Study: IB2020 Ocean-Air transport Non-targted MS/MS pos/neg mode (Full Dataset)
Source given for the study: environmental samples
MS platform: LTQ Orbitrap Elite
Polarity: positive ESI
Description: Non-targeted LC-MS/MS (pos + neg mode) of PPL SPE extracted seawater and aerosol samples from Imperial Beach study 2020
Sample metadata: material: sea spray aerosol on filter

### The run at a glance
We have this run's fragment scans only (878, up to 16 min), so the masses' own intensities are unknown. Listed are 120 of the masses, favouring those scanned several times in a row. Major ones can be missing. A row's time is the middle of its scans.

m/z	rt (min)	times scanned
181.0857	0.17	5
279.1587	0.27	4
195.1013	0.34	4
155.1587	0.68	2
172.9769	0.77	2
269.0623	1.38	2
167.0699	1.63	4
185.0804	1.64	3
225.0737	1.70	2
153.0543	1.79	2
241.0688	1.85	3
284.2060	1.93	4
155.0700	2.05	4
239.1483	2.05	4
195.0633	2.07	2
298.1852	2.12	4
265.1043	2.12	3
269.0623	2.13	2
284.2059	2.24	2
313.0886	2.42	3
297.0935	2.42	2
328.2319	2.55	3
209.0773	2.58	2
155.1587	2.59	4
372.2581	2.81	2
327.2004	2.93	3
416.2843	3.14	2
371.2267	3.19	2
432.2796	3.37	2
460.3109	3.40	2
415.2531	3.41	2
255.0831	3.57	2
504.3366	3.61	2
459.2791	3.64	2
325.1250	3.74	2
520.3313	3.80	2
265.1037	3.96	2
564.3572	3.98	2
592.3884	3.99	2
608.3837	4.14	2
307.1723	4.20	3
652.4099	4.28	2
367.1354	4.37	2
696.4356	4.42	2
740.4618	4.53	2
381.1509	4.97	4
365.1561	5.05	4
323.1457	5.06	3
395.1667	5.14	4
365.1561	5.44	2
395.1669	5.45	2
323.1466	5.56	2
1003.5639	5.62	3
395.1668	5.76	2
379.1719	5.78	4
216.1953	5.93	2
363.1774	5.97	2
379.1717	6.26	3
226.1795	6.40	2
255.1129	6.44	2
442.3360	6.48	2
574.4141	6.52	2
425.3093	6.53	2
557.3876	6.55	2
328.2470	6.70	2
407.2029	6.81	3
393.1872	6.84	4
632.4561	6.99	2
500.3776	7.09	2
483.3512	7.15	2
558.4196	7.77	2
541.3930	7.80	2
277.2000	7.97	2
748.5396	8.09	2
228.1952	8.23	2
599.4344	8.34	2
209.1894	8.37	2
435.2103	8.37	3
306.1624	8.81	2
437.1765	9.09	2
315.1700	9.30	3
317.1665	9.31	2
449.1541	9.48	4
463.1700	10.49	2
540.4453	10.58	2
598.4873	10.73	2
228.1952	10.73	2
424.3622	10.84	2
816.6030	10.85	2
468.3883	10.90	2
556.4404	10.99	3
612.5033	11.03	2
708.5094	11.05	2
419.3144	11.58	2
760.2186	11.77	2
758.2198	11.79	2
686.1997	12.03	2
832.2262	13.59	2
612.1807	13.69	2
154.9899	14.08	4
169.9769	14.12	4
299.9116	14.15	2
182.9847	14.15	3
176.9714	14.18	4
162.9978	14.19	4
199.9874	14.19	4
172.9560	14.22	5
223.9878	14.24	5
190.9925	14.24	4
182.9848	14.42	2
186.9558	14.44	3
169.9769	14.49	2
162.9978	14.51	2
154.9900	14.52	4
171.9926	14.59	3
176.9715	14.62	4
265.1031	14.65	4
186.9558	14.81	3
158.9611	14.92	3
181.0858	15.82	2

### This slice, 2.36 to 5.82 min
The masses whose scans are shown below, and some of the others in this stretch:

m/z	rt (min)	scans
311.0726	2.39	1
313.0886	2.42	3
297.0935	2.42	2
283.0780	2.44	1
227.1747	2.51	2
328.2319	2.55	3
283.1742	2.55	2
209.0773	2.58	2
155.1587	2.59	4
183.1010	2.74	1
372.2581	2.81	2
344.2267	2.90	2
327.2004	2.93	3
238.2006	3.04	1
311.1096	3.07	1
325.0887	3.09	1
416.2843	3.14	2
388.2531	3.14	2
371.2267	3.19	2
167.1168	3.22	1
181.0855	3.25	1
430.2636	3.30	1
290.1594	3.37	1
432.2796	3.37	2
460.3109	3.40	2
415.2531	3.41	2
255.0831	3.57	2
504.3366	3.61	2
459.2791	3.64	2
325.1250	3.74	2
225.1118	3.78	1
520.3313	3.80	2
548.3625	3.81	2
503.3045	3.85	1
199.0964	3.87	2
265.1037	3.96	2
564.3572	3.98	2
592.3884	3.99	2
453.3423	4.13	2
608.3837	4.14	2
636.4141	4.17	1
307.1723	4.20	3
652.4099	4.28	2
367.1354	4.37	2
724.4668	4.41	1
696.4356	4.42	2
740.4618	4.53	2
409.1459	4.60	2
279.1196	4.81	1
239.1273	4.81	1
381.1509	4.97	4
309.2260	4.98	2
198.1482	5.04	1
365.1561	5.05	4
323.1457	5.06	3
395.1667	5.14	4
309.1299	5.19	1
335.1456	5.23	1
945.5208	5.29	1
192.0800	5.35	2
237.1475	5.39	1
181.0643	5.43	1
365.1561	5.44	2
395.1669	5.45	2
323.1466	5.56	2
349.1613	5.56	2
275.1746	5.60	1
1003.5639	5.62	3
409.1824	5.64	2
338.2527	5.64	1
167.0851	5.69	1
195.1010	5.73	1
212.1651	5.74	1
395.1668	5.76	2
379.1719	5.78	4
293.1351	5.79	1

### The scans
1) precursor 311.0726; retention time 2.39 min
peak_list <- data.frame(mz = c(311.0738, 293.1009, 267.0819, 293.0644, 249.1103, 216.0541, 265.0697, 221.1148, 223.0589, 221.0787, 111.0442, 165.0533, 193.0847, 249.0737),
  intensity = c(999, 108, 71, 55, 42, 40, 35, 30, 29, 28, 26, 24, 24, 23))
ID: Precursor loses CO2 to 267.0819. Best ion formula, uncertain: C12H16NaO8+.

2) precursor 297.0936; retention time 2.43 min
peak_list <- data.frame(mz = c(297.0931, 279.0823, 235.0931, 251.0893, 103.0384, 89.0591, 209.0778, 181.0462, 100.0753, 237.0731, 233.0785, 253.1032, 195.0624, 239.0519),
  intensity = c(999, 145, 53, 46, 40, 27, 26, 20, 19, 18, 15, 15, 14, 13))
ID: Precursor loses H2O to 279.0823, CO2 to 253.1032, C2H4O2 to 237.0731, CH2O2 + H2O to 233.0785. Ion C12H18NaO7+, likely [M+Na]+ of C12H18O7; structure open.

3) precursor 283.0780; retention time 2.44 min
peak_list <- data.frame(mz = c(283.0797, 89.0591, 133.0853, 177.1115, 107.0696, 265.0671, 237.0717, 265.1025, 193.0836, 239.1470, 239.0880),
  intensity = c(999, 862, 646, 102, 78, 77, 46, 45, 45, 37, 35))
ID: By mass alone: 133.0853 C6H13O3+, 107.0696 C4H11O3+, 89.0591 C4H9O2+. Formula candidates: C11H16NaO7+ 0.70. The first would be C11H16O7 as [M+Na]+.

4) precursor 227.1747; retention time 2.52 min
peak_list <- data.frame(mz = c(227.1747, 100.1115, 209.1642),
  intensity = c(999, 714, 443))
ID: Precursor loses H2O to 209.1642. [M+H]+ of C12H22N2O2; best candidate, uncertain: 1,8-diazacyclotetradecane-2,7-dione, O=C1CCCCC(=O)NCCCCCCN1.
Ranked candidates for C12H22N2O2 [M+H]+: 1,8-diazacyclotetradecane-2,7-dione, O=C1CCCCC(=O)NCCCCCCN1: 0.65; none of these: 0.35

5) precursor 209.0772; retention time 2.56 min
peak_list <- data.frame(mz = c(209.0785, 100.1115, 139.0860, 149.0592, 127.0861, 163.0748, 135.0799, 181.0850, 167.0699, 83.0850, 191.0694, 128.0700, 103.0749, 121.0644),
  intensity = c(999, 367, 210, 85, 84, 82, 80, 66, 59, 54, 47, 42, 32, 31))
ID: By mass alone: 167.0699 C9H11O3+, 139.0860 C7H11N2O+, 103.0749 C5H11O2+, 83.0850 C6H11+.

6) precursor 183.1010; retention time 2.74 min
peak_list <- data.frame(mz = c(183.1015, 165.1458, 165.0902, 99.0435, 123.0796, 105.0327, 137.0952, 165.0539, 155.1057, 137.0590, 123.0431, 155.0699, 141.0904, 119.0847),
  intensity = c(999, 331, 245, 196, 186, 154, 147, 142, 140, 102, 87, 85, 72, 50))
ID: Precursor loses H2O to 165.0902, CO to 155.1057, CH2O2 to 137.0952, C2H4O2 to 123.0796. Ion C10H15O3+, likely [M+H]+ of C10H14O3; structure open.

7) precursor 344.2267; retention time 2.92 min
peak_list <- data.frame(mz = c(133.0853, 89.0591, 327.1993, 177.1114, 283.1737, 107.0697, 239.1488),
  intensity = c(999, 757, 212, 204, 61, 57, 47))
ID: Best structure, with high confidence: heptaethylene glycol, OCCOCCOCCOCCOCCOCCOCCO (C14H30O8, [M+NH4]+). Class: Organooxygen compounds.
Ranked candidates for C14H30O8 [M+NH4]+: heptaethylene glycol, OCCOCCOCCOCCOCCOCCOCCO: 0.94; none of these: 0.06

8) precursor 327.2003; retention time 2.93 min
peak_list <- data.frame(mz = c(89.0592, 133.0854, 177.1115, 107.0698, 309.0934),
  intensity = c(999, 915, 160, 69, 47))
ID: Comes out with scan 7, and the two masses fit one molecule, C14H30O8, as [M+NH4]+ there and [M+H]+ here. Likely heptaethylene glycol, OCCOCCOCCOCCOCCOCCOCCO or a close isomer (C14H30O8, [M+H]+).
Ranked candidates for C14H30O8 [M+H]+: heptaethylene glycol, OCCOCCOCCOCCOCCOCCOCCO: 0.43; none of these: 0.57

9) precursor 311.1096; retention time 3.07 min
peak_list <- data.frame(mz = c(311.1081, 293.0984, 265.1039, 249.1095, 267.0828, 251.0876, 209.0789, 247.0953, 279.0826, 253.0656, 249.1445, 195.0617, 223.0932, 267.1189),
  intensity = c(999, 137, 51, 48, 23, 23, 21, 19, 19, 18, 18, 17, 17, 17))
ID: Precursor loses H2O to 293.0984, CH4O to 279.0826, CH2O2 to 265.1039, C2H4O2 to 251.0876.

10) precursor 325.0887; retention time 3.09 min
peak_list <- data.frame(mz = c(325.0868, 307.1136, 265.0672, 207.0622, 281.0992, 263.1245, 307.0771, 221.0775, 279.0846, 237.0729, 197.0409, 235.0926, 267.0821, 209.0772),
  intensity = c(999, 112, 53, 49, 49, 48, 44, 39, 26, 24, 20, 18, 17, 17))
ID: Precursor loses H2O to 307.0771, CO2 to 281.0992, C2H4O2 to 265.0672. Best ion formula, uncertain: C13H18NaO8+.

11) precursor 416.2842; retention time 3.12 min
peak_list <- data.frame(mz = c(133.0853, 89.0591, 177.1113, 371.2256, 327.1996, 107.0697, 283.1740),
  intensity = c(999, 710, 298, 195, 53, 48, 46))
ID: Precursor loses C2H7N to 371.2256. Ion C18H42NO9+, likely [M+NH4]+ of C18H38O9; structure open. Class: Organooxygen compounds.
Ranked candidates for C18H38O9 [M+NH4]+: 3,6,9,12,15,18,21,24-octaoxahexacosan-1-ol, CCOCCOCCOCCOCCOCCOCCOCCOCCO: 0.41; none of these: 0.59

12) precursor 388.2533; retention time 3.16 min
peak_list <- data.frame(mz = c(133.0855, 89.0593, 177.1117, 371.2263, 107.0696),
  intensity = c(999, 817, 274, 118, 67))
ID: Best structure, with high confidence: Octaethylene glycol, OCCOCCOCCOCCOCCOCCOCCOCCO (C16H34O9, [M+NH4]+). Class: Organooxygen compounds.
Ranked candidates for C16H34O9 [M+NH4]+: Octaethylene glycol, OCCOCCOCCOCCOCCOCCOCCOCCO: 0.90; none of these: 0.10

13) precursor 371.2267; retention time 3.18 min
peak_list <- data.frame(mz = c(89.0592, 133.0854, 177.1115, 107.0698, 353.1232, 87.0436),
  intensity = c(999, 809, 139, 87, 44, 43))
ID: Elutes with scan 12, and the two masses fit one molecule, C16H34O9, as [M+NH4]+ there and [M+H]+ here. [M+H]+ of C16H34O9; best candidate, uncertain: Octaethylene glycol, OCCOCCOCCOCCOCCOCCOCCOCCO. Class: Organooxygen compounds.
Ranked candidates for C16H34O9 [M+H]+: Octaethylene glycol, OCCOCCOCCOCCOCCOCCOCCOCCO: 0.57; none of these: 0.43

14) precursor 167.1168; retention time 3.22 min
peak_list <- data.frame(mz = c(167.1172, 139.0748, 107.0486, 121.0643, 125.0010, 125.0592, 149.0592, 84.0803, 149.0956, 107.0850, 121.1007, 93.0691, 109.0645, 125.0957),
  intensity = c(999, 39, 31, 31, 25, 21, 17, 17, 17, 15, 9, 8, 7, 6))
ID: Ion C9H15N2O+, likely [M+H]+ of C9H14N2O; structure open.

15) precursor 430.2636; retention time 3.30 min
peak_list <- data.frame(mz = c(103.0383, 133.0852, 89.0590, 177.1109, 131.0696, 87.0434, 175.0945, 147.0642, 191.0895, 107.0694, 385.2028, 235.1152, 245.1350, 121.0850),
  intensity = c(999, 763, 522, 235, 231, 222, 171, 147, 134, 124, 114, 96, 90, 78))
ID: [M+NH4]+ of C18H36O10; best candidate, uncertain: CCOC(=O)COCCOCCOCCOCCOCCOCCOCCO. Class: Carboxylic acids and derivatives.
Ranked candidates for C18H36O10 [M+NH4]+: CCOC(=O)COCCOCCOCCOCCOCCOCCOCCO: 0.67; COC(=O)CCOCCOCCOCCOCCOCCOCCOCCO: 0.05; none of these: 0.28

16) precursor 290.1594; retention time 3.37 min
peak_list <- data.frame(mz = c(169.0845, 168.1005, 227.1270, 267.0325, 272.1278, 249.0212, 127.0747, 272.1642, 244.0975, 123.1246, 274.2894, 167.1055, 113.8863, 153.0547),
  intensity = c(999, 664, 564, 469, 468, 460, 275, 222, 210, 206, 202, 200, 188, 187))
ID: Ion formula C13H24NO6+; adduct and structure open. This scan alone may not settle the call.

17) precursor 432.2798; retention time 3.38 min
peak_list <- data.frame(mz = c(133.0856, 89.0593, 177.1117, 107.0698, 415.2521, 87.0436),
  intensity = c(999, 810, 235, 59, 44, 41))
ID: [M+NH4]+ of C18H38O10, probably Nonaethylene glycol, OCCOCCOCCOCCOCCOCCOCCOCCOCCO. Class: Organooxygen compounds.
Ranked candidates for C18H38O10 [M+NH4]+: Nonaethylene glycol, OCCOCCOCCOCCOCCOCCOCCOCCOCCO: 0.88; none of these: 0.12

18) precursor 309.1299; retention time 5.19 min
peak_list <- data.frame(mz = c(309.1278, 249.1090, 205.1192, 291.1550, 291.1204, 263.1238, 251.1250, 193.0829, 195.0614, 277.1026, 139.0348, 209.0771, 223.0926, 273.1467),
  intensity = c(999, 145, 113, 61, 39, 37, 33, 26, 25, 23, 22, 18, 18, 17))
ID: Ion formula C14H22NaO6+; adduct and structure open. Another ion of the same compound would help confirm this.

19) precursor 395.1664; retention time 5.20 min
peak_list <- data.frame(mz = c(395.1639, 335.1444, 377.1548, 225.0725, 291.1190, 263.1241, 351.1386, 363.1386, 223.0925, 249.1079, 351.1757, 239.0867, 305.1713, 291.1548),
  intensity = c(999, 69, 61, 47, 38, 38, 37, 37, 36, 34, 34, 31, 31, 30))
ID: Precursor loses H2O to 377.1548, CH4O to 363.1386, C2H4O2 to 335.1444, C5H8O4 to 263.1241. Ion C18H28NaO8+, likely [M+Na]+ of C18H28O8; structure open.

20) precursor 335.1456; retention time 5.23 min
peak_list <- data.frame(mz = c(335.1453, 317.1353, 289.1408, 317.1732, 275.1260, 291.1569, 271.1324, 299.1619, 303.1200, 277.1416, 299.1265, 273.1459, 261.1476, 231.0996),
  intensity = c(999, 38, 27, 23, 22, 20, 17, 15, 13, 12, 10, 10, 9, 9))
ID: Precursor loses H2O to 317.1353, CH4O to 303.1200, CH2O2 to 289.1408. Best ion formula, uncertain: C16H24NaO6+.

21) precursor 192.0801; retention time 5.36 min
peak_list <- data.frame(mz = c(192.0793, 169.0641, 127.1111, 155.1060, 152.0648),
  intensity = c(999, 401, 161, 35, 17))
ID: By mass alone: 127.1111 C8H15O+.

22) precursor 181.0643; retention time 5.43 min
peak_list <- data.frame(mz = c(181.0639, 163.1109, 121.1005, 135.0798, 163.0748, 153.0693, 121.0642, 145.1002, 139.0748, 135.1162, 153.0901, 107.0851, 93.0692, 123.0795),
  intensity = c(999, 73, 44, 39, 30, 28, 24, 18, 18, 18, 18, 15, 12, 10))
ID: Precursor loses CO to 153.0693. Ion formula C13H9O+; adduct and structure open. Possibly formed in the source.

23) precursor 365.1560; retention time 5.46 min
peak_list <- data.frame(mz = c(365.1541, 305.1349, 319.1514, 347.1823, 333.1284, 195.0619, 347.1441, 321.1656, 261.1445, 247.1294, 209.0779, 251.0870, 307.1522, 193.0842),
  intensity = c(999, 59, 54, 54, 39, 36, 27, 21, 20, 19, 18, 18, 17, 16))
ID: Precursor loses H2O to 347.1441, CH4O to 333.1284, CH2O2 to 319.1514, C2H4O2 to 305.1349. Ion C17H26NaO7+, likely [M+Na]+ of C17H26O7; structure open.

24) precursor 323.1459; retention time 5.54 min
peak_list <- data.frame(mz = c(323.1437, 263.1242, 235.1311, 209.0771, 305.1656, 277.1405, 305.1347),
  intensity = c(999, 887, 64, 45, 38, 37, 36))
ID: Ion C15H24NaO6+, likely [M+Na]+ of C15H24O6; structure open.

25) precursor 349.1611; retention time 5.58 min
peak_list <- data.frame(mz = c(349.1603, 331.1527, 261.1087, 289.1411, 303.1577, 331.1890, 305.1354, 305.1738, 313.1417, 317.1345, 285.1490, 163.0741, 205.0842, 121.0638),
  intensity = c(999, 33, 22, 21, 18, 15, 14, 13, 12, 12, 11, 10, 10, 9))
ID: Precursor loses CH4O to 317.1345. Best ion formula, uncertain: C17H26NaO6+.

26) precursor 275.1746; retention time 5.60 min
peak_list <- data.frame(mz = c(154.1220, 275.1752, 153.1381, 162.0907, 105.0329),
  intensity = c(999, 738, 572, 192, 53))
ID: [M+H]+ of C16H22N2O2; best candidate, uncertain: N-[3-(2-oxoazepan-1-yl)propyl]benzamide, O=C(NCCCN1CCCCCC1=O)c1ccccc1. Class: Benzene and substituted derivatives.
Ranked candidates for C16H22N2O2 [M+H]+: N-[3-(2-oxoazepan-1-yl)propyl]benzamide, O=C(NCCCN1CCCCCC1=O)c1ccccc1: 0.66; none of these: 0.34

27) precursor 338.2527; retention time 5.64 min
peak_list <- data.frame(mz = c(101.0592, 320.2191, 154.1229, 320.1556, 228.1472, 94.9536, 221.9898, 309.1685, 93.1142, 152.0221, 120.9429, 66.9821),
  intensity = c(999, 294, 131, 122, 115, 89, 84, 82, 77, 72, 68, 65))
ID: Best ion formula, uncertain: C16H36NO6+. Another ion of the same compound would help confirm this.

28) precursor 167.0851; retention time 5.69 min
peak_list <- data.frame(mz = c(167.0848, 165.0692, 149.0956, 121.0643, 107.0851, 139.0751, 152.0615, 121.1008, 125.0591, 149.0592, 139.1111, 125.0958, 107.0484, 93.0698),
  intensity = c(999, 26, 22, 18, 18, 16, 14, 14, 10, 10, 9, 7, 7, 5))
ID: Best ion formula, uncertain: C13H11+. Possibly formed in the source.

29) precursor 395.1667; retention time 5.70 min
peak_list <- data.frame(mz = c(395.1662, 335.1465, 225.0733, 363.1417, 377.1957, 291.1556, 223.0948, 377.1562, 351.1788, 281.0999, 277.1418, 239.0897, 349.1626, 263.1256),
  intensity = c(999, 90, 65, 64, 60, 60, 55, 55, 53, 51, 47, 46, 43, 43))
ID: Precursor loses H2O to 377.1562, C5H8O4 to 263.1256. Ion C18H28NaO8+, likely [M+Na]+ of C18H28O8; structure open.

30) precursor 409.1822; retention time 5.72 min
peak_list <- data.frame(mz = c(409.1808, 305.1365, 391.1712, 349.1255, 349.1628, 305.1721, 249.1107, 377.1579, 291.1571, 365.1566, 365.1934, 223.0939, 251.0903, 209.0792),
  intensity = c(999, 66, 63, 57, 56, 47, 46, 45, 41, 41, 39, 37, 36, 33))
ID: Precursor loses H2O to 391.1712. Best ion formula, uncertain: C19H30NaO8+. This scan alone may not settle the call.

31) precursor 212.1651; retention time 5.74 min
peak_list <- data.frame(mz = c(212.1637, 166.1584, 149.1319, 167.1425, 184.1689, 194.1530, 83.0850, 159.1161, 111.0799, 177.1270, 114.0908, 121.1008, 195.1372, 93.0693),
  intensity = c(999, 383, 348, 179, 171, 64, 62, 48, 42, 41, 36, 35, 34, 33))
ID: Precursor loses CO to 184.1689, H2O + NH3 to 177.1270, CH3NO to 167.1425, CH2O2 to 166.1584. By mass alone: 167.1425 C11H19O+, 166.1584 C11H20N+, 149.1319 C11H17+, 111.0799 C7H11O+, 83.0850 C6H11+.

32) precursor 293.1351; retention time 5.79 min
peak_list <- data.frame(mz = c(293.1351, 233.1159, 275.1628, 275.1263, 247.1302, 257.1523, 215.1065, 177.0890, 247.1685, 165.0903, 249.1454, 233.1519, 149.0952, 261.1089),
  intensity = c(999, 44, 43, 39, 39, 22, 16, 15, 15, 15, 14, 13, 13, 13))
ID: Ion formula C14H22NaO5+; adduct and structure open. Another ion of the same compound would help confirm this.

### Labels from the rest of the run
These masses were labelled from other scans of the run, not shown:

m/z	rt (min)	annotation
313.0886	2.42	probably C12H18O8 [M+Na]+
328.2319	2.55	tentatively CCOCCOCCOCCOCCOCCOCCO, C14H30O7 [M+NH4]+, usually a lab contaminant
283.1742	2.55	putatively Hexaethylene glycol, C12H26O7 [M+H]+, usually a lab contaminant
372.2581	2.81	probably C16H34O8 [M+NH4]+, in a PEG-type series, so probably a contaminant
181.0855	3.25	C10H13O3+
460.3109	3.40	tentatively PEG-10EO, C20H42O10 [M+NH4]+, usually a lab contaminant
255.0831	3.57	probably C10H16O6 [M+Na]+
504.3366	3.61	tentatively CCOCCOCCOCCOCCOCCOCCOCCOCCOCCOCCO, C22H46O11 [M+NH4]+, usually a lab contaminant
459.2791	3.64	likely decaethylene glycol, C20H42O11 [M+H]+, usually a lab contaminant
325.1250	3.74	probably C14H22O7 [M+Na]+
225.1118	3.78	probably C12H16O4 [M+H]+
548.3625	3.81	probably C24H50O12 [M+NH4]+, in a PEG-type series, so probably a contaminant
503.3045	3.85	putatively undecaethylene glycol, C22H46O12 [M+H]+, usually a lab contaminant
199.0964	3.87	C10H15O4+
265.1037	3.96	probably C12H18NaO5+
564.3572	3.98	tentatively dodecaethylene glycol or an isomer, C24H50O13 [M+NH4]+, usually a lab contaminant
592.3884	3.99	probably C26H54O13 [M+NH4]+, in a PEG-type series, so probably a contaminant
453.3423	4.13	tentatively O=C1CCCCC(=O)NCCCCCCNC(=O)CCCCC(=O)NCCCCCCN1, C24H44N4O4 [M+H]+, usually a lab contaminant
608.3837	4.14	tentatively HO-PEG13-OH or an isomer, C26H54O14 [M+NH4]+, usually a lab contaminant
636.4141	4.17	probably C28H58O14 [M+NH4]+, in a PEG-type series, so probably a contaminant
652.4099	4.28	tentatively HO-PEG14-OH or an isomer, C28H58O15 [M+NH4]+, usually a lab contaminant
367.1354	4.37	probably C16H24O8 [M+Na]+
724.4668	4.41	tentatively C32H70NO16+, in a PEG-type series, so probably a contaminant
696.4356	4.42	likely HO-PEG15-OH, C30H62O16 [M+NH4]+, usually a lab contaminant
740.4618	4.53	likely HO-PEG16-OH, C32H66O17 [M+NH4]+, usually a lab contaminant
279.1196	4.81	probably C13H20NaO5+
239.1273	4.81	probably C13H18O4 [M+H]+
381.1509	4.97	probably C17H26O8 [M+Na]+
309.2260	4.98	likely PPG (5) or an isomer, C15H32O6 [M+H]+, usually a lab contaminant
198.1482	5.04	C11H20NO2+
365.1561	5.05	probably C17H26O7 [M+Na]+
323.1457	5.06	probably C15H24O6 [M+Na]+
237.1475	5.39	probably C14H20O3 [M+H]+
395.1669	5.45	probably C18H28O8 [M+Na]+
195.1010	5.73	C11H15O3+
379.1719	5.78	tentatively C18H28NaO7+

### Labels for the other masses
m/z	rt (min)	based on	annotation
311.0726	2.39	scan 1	tentatively C12H16NaO8+
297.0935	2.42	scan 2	probably C12H18O7 [M+Na]+
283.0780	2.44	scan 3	unknown
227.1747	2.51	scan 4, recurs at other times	tentatively 1,8-diazacyclotetradecane-2,7-dione, C12H22N2O2 [M+H]+, usually a lab contaminant (perhaps background, or a peak's tail)
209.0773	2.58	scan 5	unknown
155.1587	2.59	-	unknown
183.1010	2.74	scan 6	probably C10H14O3 [M+H]+
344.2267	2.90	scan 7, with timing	probably [M+NH4]+ of the molecule that gives 327.2004 (likely heptaethylene glycol or an isomer), usually a lab contaminant
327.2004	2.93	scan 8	likely heptaethylene glycol or an isomer, C14H30O8 [M+H]+, usually a lab contaminant
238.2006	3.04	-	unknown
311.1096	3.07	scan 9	unknown
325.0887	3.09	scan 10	tentatively C13H18NaO8+
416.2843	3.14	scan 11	probably C18H38O9 [M+NH4]+, in a PEG-type series, so probably a contaminant
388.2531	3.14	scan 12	Octaethylene glycol, C16H34O9 [M+NH4]+, usually a lab contaminant
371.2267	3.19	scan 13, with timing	probably [M+H]+ of the molecule that gives 388.2531 (Octaethylene glycol), usually a lab contaminant
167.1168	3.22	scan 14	probably C9H14N2O [M+H]+
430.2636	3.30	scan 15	tentatively CCOC(=O)COCCOCCOCCOCCOCCOCCOCCO, C18H36O10 [M+NH4]+, usually a lab contaminant
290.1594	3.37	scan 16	probably C13H24NO6+
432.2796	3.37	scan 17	likely Nonaethylene glycol, C18H38O10 [M+NH4]+, usually a lab contaminant
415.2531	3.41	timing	probably [M+H]+ of the molecule that gives 432.2796 (likely Nonaethylene glycol), usually a lab contaminant
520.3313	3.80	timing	probably [M+NH4]+ of the molecule that gives 503.3045 (putatively undecaethylene glycol), usually a lab contaminant
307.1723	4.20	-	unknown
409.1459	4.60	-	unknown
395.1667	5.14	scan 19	probably C18H28O8 [M+Na]+
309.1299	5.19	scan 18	probably C14H22NaO6+
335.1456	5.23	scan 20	tentatively C16H24NaO6+
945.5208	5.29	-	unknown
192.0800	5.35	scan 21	unknown
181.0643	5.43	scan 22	probably C13H9O+
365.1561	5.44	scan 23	probably C17H26O7 [M+Na]+
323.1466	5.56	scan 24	probably C15H24O6 [M+Na]+
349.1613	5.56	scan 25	tentatively C17H26NaO6+
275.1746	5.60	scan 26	tentatively N-[3-(2-oxoazepan-1-yl)propyl]benzamide, C16H22N2O2 [M+H]+
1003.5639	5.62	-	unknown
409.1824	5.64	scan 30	tentatively C19H30NaO8+
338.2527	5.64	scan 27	tentatively C16H36NO6+
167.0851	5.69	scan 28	tentatively C13H11+
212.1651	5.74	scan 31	unknown
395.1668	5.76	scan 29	probably C18H28O8 [M+Na]+
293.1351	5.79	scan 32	probably C14H22NaO5+

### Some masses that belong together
- At 2.93 min, 2 masses probably come from one molecule, likely heptaethylene glycol or an isomer (C14H30O8), usually a lab contaminant: 327.2004 [M+H]+ and 344.2267 [M+NH4]+.
- At 3.14 min, 2 masses probably come from one molecule, Octaethylene glycol (C16H34O9), usually a lab contaminant: 388.2531 [M+NH4]+ and 371.2267 [M+H]+.
- At 3.37 min, 2 masses probably come from one molecule, likely Nonaethylene glycol (C18H38O10), usually a lab contaminant: 432.2796 [M+NH4]+ and 415.2531 [M+H]+.
- At 3.85 min, 2 masses probably come from one molecule, putatively undecaethylene glycol (C22H46O12), usually a lab contaminant: 503.3045 [M+H]+ and 520.3313 [M+NH4]+.